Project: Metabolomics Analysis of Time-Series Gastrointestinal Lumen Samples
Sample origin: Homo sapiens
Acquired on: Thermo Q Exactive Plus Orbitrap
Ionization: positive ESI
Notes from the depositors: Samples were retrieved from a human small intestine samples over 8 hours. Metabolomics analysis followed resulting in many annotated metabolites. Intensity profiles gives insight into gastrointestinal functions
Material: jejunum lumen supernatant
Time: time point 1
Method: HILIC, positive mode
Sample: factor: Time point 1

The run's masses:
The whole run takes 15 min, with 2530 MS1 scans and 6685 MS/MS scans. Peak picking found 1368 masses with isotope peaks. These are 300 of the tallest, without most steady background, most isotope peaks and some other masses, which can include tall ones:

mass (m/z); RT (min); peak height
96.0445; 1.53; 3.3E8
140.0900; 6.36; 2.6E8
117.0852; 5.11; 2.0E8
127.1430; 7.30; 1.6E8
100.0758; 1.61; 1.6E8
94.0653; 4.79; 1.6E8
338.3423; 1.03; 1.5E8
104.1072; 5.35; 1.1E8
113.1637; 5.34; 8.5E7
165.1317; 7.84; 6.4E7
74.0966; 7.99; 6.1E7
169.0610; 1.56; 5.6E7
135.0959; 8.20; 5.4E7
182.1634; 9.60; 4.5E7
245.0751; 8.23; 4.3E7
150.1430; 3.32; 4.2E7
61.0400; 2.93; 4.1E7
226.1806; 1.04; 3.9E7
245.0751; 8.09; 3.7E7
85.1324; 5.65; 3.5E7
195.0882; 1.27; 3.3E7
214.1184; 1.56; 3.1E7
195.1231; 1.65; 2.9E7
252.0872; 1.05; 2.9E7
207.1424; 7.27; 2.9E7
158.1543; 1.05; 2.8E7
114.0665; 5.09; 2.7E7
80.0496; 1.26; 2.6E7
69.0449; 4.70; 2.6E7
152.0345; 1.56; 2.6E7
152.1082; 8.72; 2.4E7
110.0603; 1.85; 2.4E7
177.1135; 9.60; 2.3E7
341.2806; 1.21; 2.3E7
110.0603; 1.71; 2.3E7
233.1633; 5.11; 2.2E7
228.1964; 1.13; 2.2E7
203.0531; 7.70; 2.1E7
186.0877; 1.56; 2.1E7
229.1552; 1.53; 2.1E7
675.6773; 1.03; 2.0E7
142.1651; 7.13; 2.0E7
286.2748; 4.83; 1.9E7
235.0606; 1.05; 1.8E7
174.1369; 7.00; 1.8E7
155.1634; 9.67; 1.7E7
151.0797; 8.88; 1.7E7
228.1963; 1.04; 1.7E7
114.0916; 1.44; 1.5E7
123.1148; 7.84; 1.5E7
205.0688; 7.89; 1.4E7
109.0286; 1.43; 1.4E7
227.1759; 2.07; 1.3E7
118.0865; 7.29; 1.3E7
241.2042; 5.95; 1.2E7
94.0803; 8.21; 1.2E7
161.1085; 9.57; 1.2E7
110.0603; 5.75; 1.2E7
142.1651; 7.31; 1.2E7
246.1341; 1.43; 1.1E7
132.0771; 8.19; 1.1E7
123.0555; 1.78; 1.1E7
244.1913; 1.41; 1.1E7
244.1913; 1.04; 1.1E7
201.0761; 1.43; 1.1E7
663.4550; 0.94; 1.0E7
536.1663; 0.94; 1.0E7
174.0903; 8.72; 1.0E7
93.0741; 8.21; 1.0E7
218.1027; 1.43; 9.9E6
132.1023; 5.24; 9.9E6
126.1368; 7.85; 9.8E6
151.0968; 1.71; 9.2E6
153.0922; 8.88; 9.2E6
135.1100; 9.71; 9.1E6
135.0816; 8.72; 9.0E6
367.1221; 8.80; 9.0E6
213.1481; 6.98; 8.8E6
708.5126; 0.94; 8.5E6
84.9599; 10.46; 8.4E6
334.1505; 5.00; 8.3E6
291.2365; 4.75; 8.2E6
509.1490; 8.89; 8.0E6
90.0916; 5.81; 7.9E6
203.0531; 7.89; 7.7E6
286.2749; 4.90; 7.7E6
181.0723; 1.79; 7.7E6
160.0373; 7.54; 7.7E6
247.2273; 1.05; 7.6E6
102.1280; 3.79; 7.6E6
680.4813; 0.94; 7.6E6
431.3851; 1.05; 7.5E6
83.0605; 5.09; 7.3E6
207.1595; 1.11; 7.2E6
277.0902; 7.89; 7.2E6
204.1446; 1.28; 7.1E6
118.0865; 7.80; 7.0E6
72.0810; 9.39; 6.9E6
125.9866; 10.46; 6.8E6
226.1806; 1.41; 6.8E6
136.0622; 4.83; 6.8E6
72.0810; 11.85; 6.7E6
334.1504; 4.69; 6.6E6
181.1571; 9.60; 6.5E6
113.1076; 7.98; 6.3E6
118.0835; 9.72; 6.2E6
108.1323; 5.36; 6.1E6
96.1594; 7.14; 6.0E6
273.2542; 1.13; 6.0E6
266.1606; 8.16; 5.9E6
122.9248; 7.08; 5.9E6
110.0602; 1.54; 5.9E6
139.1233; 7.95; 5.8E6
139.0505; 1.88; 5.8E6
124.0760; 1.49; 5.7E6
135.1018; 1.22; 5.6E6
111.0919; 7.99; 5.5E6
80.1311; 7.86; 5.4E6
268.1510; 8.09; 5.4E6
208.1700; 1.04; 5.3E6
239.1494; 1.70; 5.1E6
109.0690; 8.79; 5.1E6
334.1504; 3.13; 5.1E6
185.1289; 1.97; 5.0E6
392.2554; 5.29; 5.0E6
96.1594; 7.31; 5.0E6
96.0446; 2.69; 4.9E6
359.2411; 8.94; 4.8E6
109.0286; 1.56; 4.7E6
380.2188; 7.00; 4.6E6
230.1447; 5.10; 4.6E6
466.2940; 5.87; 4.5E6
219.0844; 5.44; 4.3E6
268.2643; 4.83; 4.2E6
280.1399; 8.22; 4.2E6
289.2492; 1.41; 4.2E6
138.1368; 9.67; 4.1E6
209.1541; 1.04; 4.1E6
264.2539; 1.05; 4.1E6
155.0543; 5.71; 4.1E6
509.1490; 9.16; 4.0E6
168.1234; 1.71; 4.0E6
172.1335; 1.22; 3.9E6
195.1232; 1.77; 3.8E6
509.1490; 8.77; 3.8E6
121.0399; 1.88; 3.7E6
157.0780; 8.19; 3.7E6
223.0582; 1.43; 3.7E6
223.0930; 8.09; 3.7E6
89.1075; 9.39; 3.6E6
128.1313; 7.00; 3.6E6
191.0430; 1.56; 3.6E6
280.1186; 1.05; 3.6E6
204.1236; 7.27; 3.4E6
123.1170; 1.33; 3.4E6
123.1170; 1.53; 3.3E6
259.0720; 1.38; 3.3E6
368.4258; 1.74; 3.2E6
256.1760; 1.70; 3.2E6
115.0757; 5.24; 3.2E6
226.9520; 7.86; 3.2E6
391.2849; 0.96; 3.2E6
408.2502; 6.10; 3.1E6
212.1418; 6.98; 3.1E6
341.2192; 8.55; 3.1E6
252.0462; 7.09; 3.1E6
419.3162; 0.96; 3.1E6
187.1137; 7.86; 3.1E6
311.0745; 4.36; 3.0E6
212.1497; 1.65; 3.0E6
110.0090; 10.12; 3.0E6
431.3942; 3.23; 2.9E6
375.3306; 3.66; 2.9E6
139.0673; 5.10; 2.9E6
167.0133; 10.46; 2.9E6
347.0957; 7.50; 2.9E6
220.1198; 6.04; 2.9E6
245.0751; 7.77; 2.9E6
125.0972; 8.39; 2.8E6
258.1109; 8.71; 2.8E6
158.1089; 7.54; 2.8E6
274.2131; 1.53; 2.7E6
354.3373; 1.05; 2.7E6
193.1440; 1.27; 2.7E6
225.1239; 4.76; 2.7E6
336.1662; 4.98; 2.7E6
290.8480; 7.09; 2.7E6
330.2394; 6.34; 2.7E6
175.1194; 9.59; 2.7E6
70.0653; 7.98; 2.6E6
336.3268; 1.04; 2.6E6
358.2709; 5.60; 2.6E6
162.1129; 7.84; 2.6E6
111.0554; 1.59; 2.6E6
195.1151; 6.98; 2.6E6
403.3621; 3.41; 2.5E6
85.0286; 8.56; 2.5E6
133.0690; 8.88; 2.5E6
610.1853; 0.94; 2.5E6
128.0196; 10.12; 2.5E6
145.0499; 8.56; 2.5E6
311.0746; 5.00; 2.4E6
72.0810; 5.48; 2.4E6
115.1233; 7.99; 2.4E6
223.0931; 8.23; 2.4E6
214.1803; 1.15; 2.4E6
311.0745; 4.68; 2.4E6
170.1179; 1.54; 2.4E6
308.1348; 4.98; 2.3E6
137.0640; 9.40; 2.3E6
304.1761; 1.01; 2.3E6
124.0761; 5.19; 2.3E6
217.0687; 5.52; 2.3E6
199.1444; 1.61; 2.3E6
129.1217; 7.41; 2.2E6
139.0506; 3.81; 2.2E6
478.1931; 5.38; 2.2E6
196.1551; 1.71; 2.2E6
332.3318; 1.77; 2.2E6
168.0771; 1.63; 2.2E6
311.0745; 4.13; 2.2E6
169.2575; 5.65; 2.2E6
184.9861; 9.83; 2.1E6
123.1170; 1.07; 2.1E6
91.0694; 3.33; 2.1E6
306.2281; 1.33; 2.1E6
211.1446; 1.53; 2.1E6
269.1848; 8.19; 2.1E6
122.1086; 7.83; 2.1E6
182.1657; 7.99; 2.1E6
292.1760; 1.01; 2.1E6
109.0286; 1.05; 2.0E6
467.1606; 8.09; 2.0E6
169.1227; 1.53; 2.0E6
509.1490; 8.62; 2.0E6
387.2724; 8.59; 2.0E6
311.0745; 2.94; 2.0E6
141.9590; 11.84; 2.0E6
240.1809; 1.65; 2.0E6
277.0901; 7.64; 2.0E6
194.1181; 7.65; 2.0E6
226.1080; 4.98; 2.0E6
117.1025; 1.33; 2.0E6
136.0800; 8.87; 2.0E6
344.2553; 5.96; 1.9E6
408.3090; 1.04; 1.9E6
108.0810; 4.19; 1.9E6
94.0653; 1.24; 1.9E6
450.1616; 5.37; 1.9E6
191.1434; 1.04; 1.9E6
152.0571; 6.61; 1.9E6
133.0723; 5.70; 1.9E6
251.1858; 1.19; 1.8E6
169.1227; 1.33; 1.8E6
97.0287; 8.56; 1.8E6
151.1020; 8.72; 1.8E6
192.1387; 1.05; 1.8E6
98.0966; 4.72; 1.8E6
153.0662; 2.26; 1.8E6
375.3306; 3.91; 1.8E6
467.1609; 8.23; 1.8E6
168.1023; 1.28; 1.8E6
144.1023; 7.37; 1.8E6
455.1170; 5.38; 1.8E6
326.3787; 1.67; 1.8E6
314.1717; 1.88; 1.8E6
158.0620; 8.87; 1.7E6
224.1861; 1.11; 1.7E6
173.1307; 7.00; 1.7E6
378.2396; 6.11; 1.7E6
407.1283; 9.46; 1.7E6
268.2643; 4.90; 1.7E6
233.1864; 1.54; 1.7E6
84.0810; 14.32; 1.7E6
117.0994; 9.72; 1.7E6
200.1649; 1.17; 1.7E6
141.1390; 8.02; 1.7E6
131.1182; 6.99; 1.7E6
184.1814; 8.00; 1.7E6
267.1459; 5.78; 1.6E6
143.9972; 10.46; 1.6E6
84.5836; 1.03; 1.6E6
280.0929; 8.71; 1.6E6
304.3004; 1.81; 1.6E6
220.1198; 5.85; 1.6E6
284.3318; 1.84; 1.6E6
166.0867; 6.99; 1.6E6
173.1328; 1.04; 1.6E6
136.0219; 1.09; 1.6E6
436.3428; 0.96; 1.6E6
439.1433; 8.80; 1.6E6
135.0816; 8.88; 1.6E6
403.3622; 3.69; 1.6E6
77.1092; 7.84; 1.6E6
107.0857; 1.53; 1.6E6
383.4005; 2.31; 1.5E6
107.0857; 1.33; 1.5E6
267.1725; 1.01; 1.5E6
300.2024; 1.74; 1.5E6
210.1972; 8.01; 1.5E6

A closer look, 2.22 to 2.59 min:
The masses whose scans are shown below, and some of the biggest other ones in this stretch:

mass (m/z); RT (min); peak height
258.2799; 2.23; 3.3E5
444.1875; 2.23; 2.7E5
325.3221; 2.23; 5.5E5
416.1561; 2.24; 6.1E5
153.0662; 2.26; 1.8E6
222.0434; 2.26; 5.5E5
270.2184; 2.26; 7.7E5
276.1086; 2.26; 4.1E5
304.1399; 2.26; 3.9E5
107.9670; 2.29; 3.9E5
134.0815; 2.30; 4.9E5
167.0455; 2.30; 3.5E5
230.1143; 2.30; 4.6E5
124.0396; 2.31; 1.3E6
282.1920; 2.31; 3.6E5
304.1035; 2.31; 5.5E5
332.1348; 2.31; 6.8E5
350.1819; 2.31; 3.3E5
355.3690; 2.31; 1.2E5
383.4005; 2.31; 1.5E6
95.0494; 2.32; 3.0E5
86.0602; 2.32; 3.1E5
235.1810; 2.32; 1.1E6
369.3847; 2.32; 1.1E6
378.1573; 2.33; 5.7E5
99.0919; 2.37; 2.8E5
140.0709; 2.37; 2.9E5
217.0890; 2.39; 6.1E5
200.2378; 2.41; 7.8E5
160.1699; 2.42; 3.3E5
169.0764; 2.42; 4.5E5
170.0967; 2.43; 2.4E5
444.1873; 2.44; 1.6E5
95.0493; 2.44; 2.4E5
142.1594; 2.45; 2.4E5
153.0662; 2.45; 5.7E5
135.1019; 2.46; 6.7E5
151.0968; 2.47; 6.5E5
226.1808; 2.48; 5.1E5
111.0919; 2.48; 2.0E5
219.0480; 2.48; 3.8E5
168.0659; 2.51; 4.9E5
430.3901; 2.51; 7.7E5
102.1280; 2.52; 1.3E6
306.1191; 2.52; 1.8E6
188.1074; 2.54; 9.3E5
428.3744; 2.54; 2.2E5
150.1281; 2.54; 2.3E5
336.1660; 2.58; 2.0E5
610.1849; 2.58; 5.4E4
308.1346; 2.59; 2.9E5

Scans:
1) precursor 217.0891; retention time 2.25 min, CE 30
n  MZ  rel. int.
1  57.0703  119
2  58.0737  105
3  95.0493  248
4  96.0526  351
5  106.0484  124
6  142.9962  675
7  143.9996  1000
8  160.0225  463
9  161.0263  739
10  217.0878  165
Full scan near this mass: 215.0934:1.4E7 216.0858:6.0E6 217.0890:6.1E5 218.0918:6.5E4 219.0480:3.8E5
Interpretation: Likely magnesium adduct ion: MgC4H16N3O4Na+. (p = 0.55)

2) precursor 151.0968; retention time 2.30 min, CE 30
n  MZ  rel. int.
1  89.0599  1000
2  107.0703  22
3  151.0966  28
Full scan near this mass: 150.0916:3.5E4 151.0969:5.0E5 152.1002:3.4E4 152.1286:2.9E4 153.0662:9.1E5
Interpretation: C6H15O4+; most likely C6H14O4 as [M+H]+. No structure assigned. (p = 0.78).
Structure candidates for C6H14O4 [M+H]+, most likely first:
  Triethylene glycol, OCCOCCOCCO 0.41
  something else 0.59
Peak formulas, by exact mass:
  m/z 151.0966 C6H15O4+ precursor
  m/z 89.0599 C4H9O2+

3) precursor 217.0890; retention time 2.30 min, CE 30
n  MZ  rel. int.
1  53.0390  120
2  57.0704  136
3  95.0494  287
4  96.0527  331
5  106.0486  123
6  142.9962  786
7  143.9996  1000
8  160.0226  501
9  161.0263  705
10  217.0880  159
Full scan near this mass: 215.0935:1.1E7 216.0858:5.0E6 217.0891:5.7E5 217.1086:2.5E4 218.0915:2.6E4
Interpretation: Likely magnesium adduct ion: MgC4H16N3O4Na+. (p = 0.55)

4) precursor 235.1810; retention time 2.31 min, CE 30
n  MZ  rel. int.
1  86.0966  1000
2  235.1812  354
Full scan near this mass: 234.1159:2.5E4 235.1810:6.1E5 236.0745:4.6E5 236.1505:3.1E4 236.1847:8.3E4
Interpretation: C14H23N2O+; most likely C14H22N2O as [M+H]+. No structure assigned. (p = 0.99).
Peak formulas, by exact mass:
  m/z 235.1812 C14H23N2O+ precursor
  m/z 86.0966 C5H12N+

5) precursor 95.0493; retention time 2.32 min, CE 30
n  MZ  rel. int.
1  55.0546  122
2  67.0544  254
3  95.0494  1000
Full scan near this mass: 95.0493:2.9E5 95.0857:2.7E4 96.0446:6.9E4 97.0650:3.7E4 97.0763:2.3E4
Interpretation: Composition C6H7O+; not identified further. A better scan would help confirm this. (p = 0.94).
Peak formulas, by exact mass:
  m/z 95.0494 C6H7O+ precursor
  m/z 67.0544 C5H7+

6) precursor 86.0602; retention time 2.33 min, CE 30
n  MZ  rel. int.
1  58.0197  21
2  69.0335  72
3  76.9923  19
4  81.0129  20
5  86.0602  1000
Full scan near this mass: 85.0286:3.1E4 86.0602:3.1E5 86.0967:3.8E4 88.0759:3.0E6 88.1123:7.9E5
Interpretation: Composition C4H8NO+; not identified further. (p = 0.98).
Peak formulas, by exact mass:
  m/z 86.0602 C4H8NO+ precursor
  m/z 69.0335 C4H5O+

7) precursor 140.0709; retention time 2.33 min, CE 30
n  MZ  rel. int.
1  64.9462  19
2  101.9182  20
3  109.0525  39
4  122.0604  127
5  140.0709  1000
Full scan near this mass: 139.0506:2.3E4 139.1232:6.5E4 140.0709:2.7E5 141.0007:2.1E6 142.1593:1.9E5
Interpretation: C7H10NO2+; most likely C7H9NO2 as [M+H]+. No structure assigned. (p = 0.82).
Structure candidates for C7H9NO2 [M+H]+, most likely first:
  deferiprone, Cc1c(O)c(=O)ccn1C 0.30
  something else 0.70
Peak formulas, by exact mass:
  m/z 140.0709 C7H10NO2+ precursor
  m/z 122.0604 C7H8NO+
  m/z 109.0525 C6H7NO+•

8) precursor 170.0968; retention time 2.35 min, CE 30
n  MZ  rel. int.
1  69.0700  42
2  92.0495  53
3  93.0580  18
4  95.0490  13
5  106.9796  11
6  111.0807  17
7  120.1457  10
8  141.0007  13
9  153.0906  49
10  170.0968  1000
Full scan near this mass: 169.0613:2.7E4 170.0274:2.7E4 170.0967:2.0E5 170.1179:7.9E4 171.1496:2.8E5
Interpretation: Composition C12H12N+; not identified further.

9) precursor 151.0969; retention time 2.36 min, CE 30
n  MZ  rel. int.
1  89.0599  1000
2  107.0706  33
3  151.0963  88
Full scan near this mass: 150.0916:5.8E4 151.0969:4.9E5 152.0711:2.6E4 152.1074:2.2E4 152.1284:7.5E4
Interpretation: [M+H]+ of C6H14O4, probably Triethylene glycol, OCCOCCOCCO. (p = 0.81). Class: Organooxygen compounds.
Structure candidates for C6H14O4 [M+H]+, most likely first:
  Triethylene glycol, OCCOCCOCCO 0.81
  something else 0.19
Peak formulas, by exact mass:
  m/z 151.0963 C6H15O4+ precursor
  m/z 89.0599 C4H9O2+ from *CCOCCO

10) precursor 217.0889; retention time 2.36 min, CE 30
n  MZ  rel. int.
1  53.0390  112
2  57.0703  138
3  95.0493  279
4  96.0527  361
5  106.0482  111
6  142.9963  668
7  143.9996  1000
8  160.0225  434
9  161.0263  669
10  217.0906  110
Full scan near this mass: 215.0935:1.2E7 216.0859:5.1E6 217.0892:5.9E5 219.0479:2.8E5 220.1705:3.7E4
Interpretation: Likely magnesium adduct ion: MgC4H16N3O4Na+. (p = 0.55)

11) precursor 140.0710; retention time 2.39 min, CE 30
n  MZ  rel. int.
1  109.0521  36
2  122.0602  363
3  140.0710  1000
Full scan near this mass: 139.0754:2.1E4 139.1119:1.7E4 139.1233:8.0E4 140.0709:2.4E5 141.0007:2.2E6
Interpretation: C7H10NO2+; most likely C7H9NO2 as [M+H]+. No structure assigned. A better scan would help confirm this. (p = 0.76).
Structure candidates for C7H9NO2 [M+H]+, most likely first:
  deferiprone, Cc1c(O)c(=O)ccn1C 0.27
  something else 0.73
Peak formulas, by exact mass:
  m/z 140.0710 C7H10NO2+ precursor
  m/z 122.0602 C7H8NO+

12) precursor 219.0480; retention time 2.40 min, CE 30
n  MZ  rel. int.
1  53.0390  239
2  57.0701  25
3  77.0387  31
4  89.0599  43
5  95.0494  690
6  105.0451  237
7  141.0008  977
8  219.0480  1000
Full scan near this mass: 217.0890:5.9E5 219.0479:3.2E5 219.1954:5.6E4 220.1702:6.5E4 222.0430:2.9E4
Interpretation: C12H11O2S+; most likely C12H10O2S as [M+H]+. No structure assigned. (p = 1.00). Class: Benzene and substituted derivatives.
Structure candidates for C12H10O2S [M+H]+, most likely first:
  Diphenylsulfone, O=S(=O)(c1ccccc1)c1ccccc1 0.45
  something else 0.55
Peak formulas, by exact mass:
  m/z 219.0480 C12H11O2S+ precursor
  m/z 141.0008 C6H5O2S+
  m/z 95.0494 C6H7O+
  m/z 53.0390 C4H5+

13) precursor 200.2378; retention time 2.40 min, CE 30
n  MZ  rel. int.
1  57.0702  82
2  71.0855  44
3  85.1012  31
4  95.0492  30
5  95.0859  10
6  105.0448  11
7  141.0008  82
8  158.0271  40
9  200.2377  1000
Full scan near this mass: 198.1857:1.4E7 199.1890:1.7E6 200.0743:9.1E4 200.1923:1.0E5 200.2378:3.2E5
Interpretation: Tentative composition C13H30N+.

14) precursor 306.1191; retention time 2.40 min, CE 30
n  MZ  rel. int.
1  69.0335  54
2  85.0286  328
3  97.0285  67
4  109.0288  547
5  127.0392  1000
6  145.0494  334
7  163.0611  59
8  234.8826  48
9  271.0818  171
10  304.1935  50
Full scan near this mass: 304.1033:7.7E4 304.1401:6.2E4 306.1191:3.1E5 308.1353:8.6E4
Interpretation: Composition C12H20NO8+; not identified further. (p = 1.00).
Peak formulas, by exact mass:
  m/z 271.0818 C12H15O7+
  m/z 163.0611 C6H11O5+
  m/z 145.0494 C6H9O4+
  m/z 127.0392 C6H7O3+
  m/z 109.0288 C6H5O2+
  m/z 97.0285 C5H5O2+
  m/z 85.0286 C4H5O2+
  m/z 69.0335 C4H5O+

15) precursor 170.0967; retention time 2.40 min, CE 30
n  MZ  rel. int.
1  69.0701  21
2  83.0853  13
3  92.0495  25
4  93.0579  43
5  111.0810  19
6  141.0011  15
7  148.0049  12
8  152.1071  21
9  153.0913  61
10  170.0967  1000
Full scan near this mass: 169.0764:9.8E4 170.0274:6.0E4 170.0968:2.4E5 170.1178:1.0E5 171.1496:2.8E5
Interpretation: Composition C12H12N+; not identified further.

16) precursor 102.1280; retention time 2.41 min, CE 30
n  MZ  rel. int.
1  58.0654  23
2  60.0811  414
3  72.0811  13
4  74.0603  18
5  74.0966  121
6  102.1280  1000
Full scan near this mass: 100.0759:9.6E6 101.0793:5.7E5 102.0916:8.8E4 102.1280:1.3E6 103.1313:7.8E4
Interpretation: Composition C6H16N+; not identified further. (p = 1.00). Class: Organonitrogen compounds.
Peak formulas, by exact mass:
  m/z 102.1280 C6H16N+ precursor
  m/z 74.0966 C4H12N+
  m/z 60.0811 C3H10N+
  m/z 58.0654 C3H8N+

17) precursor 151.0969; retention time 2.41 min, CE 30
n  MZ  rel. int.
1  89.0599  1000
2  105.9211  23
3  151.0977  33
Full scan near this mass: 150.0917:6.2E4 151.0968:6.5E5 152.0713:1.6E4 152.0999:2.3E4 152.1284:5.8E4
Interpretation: C6H15O4+; most likely C6H14O4 as [M+H]+. No structure assigned. A better scan would help confirm this. (p = 0.77).
Structure candidates for C6H14O4 [M+H]+, most likely first:
  Triethylene glycol, OCCOCCOCCO 0.35
  something else 0.65
Peak formulas, by exact mass:
  m/z 151.0977 C6H15O4+ precursor
  m/z 89.0599 C4H9O2+

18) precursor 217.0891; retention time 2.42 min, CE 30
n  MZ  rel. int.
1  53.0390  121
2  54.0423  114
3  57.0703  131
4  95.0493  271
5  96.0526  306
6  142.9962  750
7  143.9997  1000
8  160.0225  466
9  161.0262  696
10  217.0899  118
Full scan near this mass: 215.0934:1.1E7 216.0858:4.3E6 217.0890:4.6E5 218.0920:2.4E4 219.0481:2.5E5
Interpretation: Likely magnesium adduct ion: MgC4H16N3O4Na+. (p = 0.55)

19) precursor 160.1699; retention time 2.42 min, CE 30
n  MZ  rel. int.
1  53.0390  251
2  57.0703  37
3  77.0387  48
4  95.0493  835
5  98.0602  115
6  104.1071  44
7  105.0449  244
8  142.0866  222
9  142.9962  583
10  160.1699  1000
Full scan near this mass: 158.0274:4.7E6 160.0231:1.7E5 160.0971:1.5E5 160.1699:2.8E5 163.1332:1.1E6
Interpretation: Composition C9H22NO+; not identified further. Another ion of the same compound would help confirm this. Some main peaks are unassigned, so the spectrum may be mixed. The spectrum may be mixed.

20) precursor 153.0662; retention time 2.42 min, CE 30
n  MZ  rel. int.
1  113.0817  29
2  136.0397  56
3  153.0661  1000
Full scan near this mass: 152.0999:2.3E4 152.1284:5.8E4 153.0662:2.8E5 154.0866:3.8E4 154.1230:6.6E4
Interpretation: C7H9N2O2+; most likely C7H8N2O2 as [M+H]+. No structure assigned. A better scan would help confirm this. (p = 0.90).
Structure candidates for C7H8N2O2 [M+H]+, most likely first:
  N1-Methyl-4-pyridone-3-carboxamide, Cn1ccc(=O)c(C(N)=O)c1 0.13
  something else 0.87
Peak formulas, by exact mass:
  m/z 153.0661 C7H9N2O2+ precursor
  m/z 136.0397 C7H6NO2+

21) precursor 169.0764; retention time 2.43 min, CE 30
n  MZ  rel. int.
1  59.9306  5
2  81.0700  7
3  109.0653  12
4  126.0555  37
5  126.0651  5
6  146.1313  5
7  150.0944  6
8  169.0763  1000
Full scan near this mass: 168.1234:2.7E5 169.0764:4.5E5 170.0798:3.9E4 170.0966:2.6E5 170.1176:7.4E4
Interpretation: By mass alone: 81.0700 C6H9+.

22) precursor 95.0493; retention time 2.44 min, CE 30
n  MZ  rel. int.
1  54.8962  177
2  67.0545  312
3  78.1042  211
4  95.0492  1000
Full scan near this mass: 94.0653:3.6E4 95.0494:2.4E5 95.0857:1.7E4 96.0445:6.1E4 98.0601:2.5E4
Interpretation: Tentative composition C6H7O+.

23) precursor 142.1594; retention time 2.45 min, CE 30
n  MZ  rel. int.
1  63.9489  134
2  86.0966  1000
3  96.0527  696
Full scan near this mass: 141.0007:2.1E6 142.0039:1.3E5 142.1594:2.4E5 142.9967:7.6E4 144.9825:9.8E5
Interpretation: Composition C9H20N+; not identified further. (p = 1.00).
Peak formulas, by exact mass:
  m/z 86.0966 C5H12N+

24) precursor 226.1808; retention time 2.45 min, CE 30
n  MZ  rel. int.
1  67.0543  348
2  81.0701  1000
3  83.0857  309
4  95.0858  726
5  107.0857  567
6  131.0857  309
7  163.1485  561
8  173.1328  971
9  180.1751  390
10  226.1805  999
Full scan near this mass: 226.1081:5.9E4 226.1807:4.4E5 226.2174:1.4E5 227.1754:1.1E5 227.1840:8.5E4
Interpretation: Composition C13H24NO2+; not identified further. (p = 1.00).
Peak formulas, by exact mass:
  m/z 226.1805 C13H24NO2+ precursor
  m/z 180.1751 C12H22N+
  m/z 173.1328 C13H17+
  m/z 163.1485 C12H19+
  m/z 131.0857 C10H11+
  m/z 107.0857 C8H11+
  m/z 95.0858 C7H11+
  m/z 83.0857 C6H11+
  m/z 81.0701 C6H9+
  m/z 67.0543 C5H7+

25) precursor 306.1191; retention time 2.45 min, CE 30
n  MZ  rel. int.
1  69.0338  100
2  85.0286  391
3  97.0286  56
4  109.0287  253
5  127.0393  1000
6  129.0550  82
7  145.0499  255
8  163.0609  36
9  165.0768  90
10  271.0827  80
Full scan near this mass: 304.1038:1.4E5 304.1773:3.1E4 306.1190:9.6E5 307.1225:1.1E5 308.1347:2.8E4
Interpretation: Tentative composition C12H20NO8+. Another ion of the same compound would help confirm this. (p = 0.86).
Peak formulas, by exact mass:
  m/z 271.0827 C12H15O7+
  m/z 165.0768 C6H13O5+
  m/z 145.0499 C6H9O4+
  m/z 129.0550 C6H9O3+
  m/z 127.0393 C6H7O3+
  m/z 109.0287 C6H5O2+
  m/z 97.0286 C5H5O2+
  m/z 85.0286 C4H5O2+
  m/z 69.0338 C4H5O+

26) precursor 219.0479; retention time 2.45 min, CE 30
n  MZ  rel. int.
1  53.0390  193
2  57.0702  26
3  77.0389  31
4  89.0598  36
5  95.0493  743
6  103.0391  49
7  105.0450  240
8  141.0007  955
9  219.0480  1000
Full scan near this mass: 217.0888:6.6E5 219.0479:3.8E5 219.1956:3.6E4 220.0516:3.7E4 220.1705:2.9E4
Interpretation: C12H11O2S+; most likely C12H10O2S as [M+H]+. No structure assigned. (p = 1.00). Class: Benzene and substituted derivatives.
Structure candidates for C12H10O2S [M+H]+, most likely first:
  Diphenylsulfone, O=S(=O)(c1ccccc1)c1ccccc1 0.45
  something else 0.55
Peak formulas, by exact mass:
  m/z 219.0480 C12H11O2S+ precursor
  m/z 141.0007 C6H5O2S+
  m/z 95.0493 C6H7O+
  m/z 53.0390 C4H5+

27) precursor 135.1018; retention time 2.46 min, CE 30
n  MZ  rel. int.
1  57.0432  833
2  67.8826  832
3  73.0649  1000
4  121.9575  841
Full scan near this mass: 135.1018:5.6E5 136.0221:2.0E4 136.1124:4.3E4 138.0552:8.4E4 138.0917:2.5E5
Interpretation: C6H15O3+; most likely C6H14O3 as [M+H]+. No structure assigned. Some main peaks are unassigned, so the spectrum may be mixed.

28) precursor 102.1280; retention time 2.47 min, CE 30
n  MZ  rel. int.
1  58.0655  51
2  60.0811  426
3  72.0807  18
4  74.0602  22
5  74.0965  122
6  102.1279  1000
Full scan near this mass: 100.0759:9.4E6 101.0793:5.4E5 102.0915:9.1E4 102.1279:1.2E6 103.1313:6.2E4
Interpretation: Composition C6H16N+; not identified further. (p = 1.00). Class: Organonitrogen compounds.
Peak formulas, by exact mass:
  m/z 102.1279 C6H16N+ precursor
  m/z 74.0965 C4H12N+
  m/z 72.0807 C4H10N+
  m/z 60.0811 C3H10N+
  m/z 58.0655 C3H8N+

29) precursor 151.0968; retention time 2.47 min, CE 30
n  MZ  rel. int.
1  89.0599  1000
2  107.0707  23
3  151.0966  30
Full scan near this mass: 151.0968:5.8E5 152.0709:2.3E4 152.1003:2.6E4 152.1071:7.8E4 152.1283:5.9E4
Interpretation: C6H15O4+; most likely C6H14O4 as [M+H]+. No structure assigned. (p = 0.78).
Structure candidates for C6H14O4 [M+H]+, most likely first:
  Triethylene glycol, OCCOCCOCCO 0.41
  something else 0.59
Peak formulas, by exact mass:
  m/z 151.0966 C6H15O4+ precursor
  m/z 89.0599 C4H9O2+

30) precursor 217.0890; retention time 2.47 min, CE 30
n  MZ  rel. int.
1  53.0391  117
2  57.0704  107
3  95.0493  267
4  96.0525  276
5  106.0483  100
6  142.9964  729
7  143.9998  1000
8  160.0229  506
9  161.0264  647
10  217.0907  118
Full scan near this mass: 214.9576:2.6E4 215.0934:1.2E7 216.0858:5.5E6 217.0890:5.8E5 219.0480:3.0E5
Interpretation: Likely magnesium adduct ion: MgC4H16N3O4Na+. (p = 0.55)

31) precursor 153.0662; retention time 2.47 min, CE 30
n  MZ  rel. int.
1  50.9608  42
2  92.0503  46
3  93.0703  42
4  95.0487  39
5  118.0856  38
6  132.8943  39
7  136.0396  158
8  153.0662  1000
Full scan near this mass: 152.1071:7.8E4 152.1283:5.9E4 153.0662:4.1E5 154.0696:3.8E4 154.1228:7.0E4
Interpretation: [M+H]+ of C7H8N2O2; best candidate, uncertain: N1-Methyl-4-pyridone-3-carboxamide, Cn1ccc(=O)c(C(N)=O)c1. (p = 0.66).
Structure candidates for C7H8N2O2 [M+H]+, most likely first:
  N1-Methyl-4-pyridone-3-carboxamide, Cn1ccc(=O)c(C(N)=O)c1 0.66
  something else 0.34
Peak formulas, by exact mass:
  m/z 153.0662 C7H9N2O2+ precursor
  m/z 136.0396 C7H6NO2+
  m/z 95.0487 C6H7O+
  m/z 92.0503 C6H6N+

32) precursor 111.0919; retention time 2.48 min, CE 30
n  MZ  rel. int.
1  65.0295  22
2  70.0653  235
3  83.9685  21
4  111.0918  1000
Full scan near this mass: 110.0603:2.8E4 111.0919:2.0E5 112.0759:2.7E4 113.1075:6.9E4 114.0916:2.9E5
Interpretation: Composition C6H11N2+; not identified further. (p = 0.99).
Peak formulas, by exact mass:
  m/z 111.0918 C6H11N2+ precursor
  m/z 70.0653 C4H8N+

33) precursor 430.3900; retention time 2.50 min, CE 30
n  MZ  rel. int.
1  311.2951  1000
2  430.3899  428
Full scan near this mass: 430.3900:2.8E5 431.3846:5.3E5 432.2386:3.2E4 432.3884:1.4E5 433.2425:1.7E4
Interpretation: Composition C25H52NO4+; not identified further. (p = 0.91).
Peak formulas, by exact mass:
  m/z 430.3899 C25H52NO4+ precursor
  m/z 311.2951 C20H39O2+

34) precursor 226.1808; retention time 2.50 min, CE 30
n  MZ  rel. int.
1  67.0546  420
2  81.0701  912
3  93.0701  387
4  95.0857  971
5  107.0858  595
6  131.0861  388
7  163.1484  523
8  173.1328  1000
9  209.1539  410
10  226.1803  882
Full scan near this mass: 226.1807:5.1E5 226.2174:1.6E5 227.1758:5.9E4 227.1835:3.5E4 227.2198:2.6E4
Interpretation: Composition C13H24NO2+; not identified further. (p = 1.00).
Peak formulas, by exact mass:
  m/z 226.1803 C13H24NO2+ precursor
  m/z 209.1539 C13H21O2+
  m/z 173.1328 C13H17+
  m/z 163.1484 C12H19+
  m/z 131.0861 C10H11+
  m/z 107.0858 C8H11+
  m/z 95.0857 C7H11+
  m/z 93.0701 C7H9+
  m/z 81.0701 C6H9+
  m/z 67.0546 C5H7+

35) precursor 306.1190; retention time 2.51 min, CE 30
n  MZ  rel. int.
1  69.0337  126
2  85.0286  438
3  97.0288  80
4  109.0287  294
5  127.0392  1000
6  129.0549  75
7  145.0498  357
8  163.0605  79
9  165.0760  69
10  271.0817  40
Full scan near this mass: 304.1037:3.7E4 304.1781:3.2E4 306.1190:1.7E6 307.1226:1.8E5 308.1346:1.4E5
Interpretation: C12H20NO8+; most likely C12H16O8 as [M+NH4]+. No structure assigned. Another ion of the same compound would help confirm this. (p = 0.83).
Peak formulas, by exact mass:
  m/z 271.0817 C12H15O7+
  m/z 165.0760 C6H13O5+
  m/z 163.0605 C6H11O5+
  m/z 145.0498 C6H9O4+
  m/z 129.0549 C6H9O3+
  m/z 127.0392 C6H7O3+
  m/z 109.0287 C6H5O2+
  m/z 97.0288 C5H5O2+
  m/z 85.0286 C4H5O2+
  m/z 69.0337 C4H5O+

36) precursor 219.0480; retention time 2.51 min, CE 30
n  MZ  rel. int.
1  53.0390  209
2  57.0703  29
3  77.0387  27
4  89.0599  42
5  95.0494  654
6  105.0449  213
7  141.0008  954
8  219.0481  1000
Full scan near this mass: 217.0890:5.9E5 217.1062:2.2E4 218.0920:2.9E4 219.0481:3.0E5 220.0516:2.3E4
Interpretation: C12H11O2S+; most likely C12H10O2S as [M+H]+. No structure assigned. (p = 1.00). Class: Benzene and substituted derivatives.
Structure candidates for C12H10O2S [M+H]+, most likely first:
  Diphenylsulfone, O=S(=O)(c1ccccc1)c1ccccc1 0.45
  something else 0.55
Peak formulas, by exact mass:
  m/z 219.0481 C12H11O2S+ precursor
  m/z 141.0008 C6H5O2S+
  m/z 95.0494 C6H7O+
  m/z 53.0390 C4H5+

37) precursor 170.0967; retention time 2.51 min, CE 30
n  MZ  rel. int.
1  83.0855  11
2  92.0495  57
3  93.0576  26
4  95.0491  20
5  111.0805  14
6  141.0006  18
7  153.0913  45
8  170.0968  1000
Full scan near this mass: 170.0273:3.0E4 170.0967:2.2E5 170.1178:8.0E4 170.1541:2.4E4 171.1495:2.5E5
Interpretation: Composition C12H12N+; not identified further.

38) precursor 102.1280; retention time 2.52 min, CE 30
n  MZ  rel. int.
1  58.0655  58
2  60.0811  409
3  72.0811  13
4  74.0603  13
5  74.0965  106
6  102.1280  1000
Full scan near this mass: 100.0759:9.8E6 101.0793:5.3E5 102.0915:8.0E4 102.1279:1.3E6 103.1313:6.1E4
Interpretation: Composition C6H16N+; not identified further. (p = 1.00). Class: Organonitrogen compounds.
Peak formulas, by exact mass:
  m/z 102.1280 C6H16N+ precursor
  m/z 74.0965 C4H12N+
  m/z 60.0811 C3H10N+
  m/z 58.0655 C3H8N+

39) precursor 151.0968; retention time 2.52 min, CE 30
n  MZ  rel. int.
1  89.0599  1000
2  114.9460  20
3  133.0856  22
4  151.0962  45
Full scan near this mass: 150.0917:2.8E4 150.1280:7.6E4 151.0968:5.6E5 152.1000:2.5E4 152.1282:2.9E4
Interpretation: C6H15O4+; most likely C6H14O4 as [M+H]+. No structure assigned. (p = 0.83). Class: Organooxygen compounds.
Structure candidates for C6H14O4 [M+H]+, most likely first:
  Triethylene glycol, OCCOCCOCCO 0.41
  1,2-bis(methoxymethoxy)ethane, COCOCCOCOC 0.04
  something else 0.55
Peak formulas, by exact mass:
  m/z 151.0962 C6H15O4+ precursor
  m/z 89.0599 C4H9O2+

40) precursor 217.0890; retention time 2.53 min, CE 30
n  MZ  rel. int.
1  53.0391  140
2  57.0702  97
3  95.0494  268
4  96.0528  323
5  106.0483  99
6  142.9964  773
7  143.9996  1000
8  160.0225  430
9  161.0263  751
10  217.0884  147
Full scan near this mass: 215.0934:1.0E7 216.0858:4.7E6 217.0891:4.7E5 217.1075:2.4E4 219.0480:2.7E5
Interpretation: Likely magnesium adduct ion: MgC4H16N3O4Na+. (p = 0.55)

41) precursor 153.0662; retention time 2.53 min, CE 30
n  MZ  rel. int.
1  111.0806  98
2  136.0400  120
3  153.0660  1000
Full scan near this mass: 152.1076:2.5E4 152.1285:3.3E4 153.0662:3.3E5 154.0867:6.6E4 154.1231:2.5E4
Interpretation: C7H9N2O2+; most likely C7H8N2O2 as [M+H]+. No structure assigned. (p = 0.93).
Structure candidates for C7H8N2O2 [M+H]+, most likely first:
  N1-Methyl-4-pyridone-3-carboxamide, Cn1ccc(=O)c(C(N)=O)c1 0.14
  something else 0.86
Peak formulas, by exact mass:
  m/z 153.0660 C7H9N2O2+ precursor
  m/z 136.0400 C7H6NO2+

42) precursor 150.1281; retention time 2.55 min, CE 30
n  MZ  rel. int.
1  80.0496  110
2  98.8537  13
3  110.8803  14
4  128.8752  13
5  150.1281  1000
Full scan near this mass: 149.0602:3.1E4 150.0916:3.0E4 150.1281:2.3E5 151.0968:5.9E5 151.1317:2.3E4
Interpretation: Composition C10H16N+; not identified further. (p = 0.98).
Peak formulas, by exact mass:
  m/z 150.1281 C10H16N+ precursor
  m/z 80.0496 C5H6N+

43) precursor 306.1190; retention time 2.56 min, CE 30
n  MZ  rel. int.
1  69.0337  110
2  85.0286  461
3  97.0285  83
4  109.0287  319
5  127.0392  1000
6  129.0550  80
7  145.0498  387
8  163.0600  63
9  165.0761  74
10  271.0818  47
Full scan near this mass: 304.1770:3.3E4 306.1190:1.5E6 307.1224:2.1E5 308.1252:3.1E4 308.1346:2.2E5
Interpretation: C12H20NO8+; most likely C12H16O8 as [M+NH4]+. No structure assigned. Another ion of the same compound would help confirm this. (p = 0.85).
Peak formulas, by exact mass:
  m/z 271.0818 C12H15O7+
  m/z 165.0761 C6H13O5+
  m/z 163.0600 C6H11O5+
  m/z 145.0498 C6H9O4+
  m/z 129.0550 C6H9O3+
  m/z 127.0392 C6H7O3+
  m/z 109.0287 C6H5O2+
  m/z 97.0285 C5H5O2+
  m/z 85.0286 C4H5O2+
  m/z 69.0337 C4H5O+

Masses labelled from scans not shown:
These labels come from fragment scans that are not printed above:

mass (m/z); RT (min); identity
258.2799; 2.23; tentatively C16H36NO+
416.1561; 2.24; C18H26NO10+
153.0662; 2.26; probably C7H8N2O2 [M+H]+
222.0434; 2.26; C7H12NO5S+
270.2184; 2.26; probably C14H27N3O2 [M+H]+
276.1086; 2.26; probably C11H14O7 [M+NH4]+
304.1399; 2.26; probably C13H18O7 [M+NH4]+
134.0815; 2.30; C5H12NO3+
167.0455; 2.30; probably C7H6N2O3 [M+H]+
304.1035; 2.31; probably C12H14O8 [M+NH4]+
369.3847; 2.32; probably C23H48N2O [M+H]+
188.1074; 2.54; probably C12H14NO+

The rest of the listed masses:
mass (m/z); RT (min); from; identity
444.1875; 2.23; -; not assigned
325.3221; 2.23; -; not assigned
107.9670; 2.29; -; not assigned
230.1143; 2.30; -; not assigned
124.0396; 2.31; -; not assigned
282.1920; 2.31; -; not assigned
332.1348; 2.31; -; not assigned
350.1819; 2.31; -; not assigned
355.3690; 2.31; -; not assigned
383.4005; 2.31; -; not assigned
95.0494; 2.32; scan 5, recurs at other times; probably C6H7O+ (perhaps background, or a peak's tail)
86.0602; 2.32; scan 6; C4H8NO+
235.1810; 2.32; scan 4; probably C14H22N2O [M+H]+
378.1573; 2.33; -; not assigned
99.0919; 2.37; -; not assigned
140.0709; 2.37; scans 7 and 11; probably C7H9NO2 [M+H]+
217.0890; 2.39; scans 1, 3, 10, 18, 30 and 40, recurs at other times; probably a magnesium adduct ion (perhaps background, or a peak's tail)
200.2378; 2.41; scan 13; tentatively C13H30N+
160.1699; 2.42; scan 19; probably C9H22NO+ (the spectrum may be mixed)
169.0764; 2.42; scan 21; not assigned
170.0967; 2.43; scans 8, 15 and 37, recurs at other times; probably C12H12N+ (perhaps background, or a peak's tail)
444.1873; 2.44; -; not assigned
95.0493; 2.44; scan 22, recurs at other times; tentatively C6H7O+ (perhaps background, or a peak's tail)
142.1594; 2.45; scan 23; C9H20N+
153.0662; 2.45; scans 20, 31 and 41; tentatively N1-Methyl-4-pyridone-3-carboxamide, C7H8N2O2 [M+H]+
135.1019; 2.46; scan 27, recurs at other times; probably C6H14O3 [M+H]+ (the spectrum may be mixed) (perhaps background, or a peak's tail)
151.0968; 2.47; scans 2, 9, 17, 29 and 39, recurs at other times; likely Triethylene glycol, C6H14O4 [M+H]+, usually a lab contaminant (perhaps background, or a peak's tail)
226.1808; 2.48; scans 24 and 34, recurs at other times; C13H24NO2+ (perhaps background, or a peak's tail)
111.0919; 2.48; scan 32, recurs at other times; C6H11N2+ (perhaps background, or a peak's tail)
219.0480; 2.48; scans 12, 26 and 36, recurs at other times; probably C12H10O2S [M+H]+ (perhaps background, or a peak's tail)
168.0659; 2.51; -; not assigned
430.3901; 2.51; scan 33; C25H52NO4+
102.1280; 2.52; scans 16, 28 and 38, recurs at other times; C6H16N+ (perhaps background, or a peak's tail)
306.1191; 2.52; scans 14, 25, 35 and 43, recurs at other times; probably C12H16O8 [M+NH4]+ (perhaps background, or a peak's tail)
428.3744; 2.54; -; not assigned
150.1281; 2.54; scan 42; C10H16N+
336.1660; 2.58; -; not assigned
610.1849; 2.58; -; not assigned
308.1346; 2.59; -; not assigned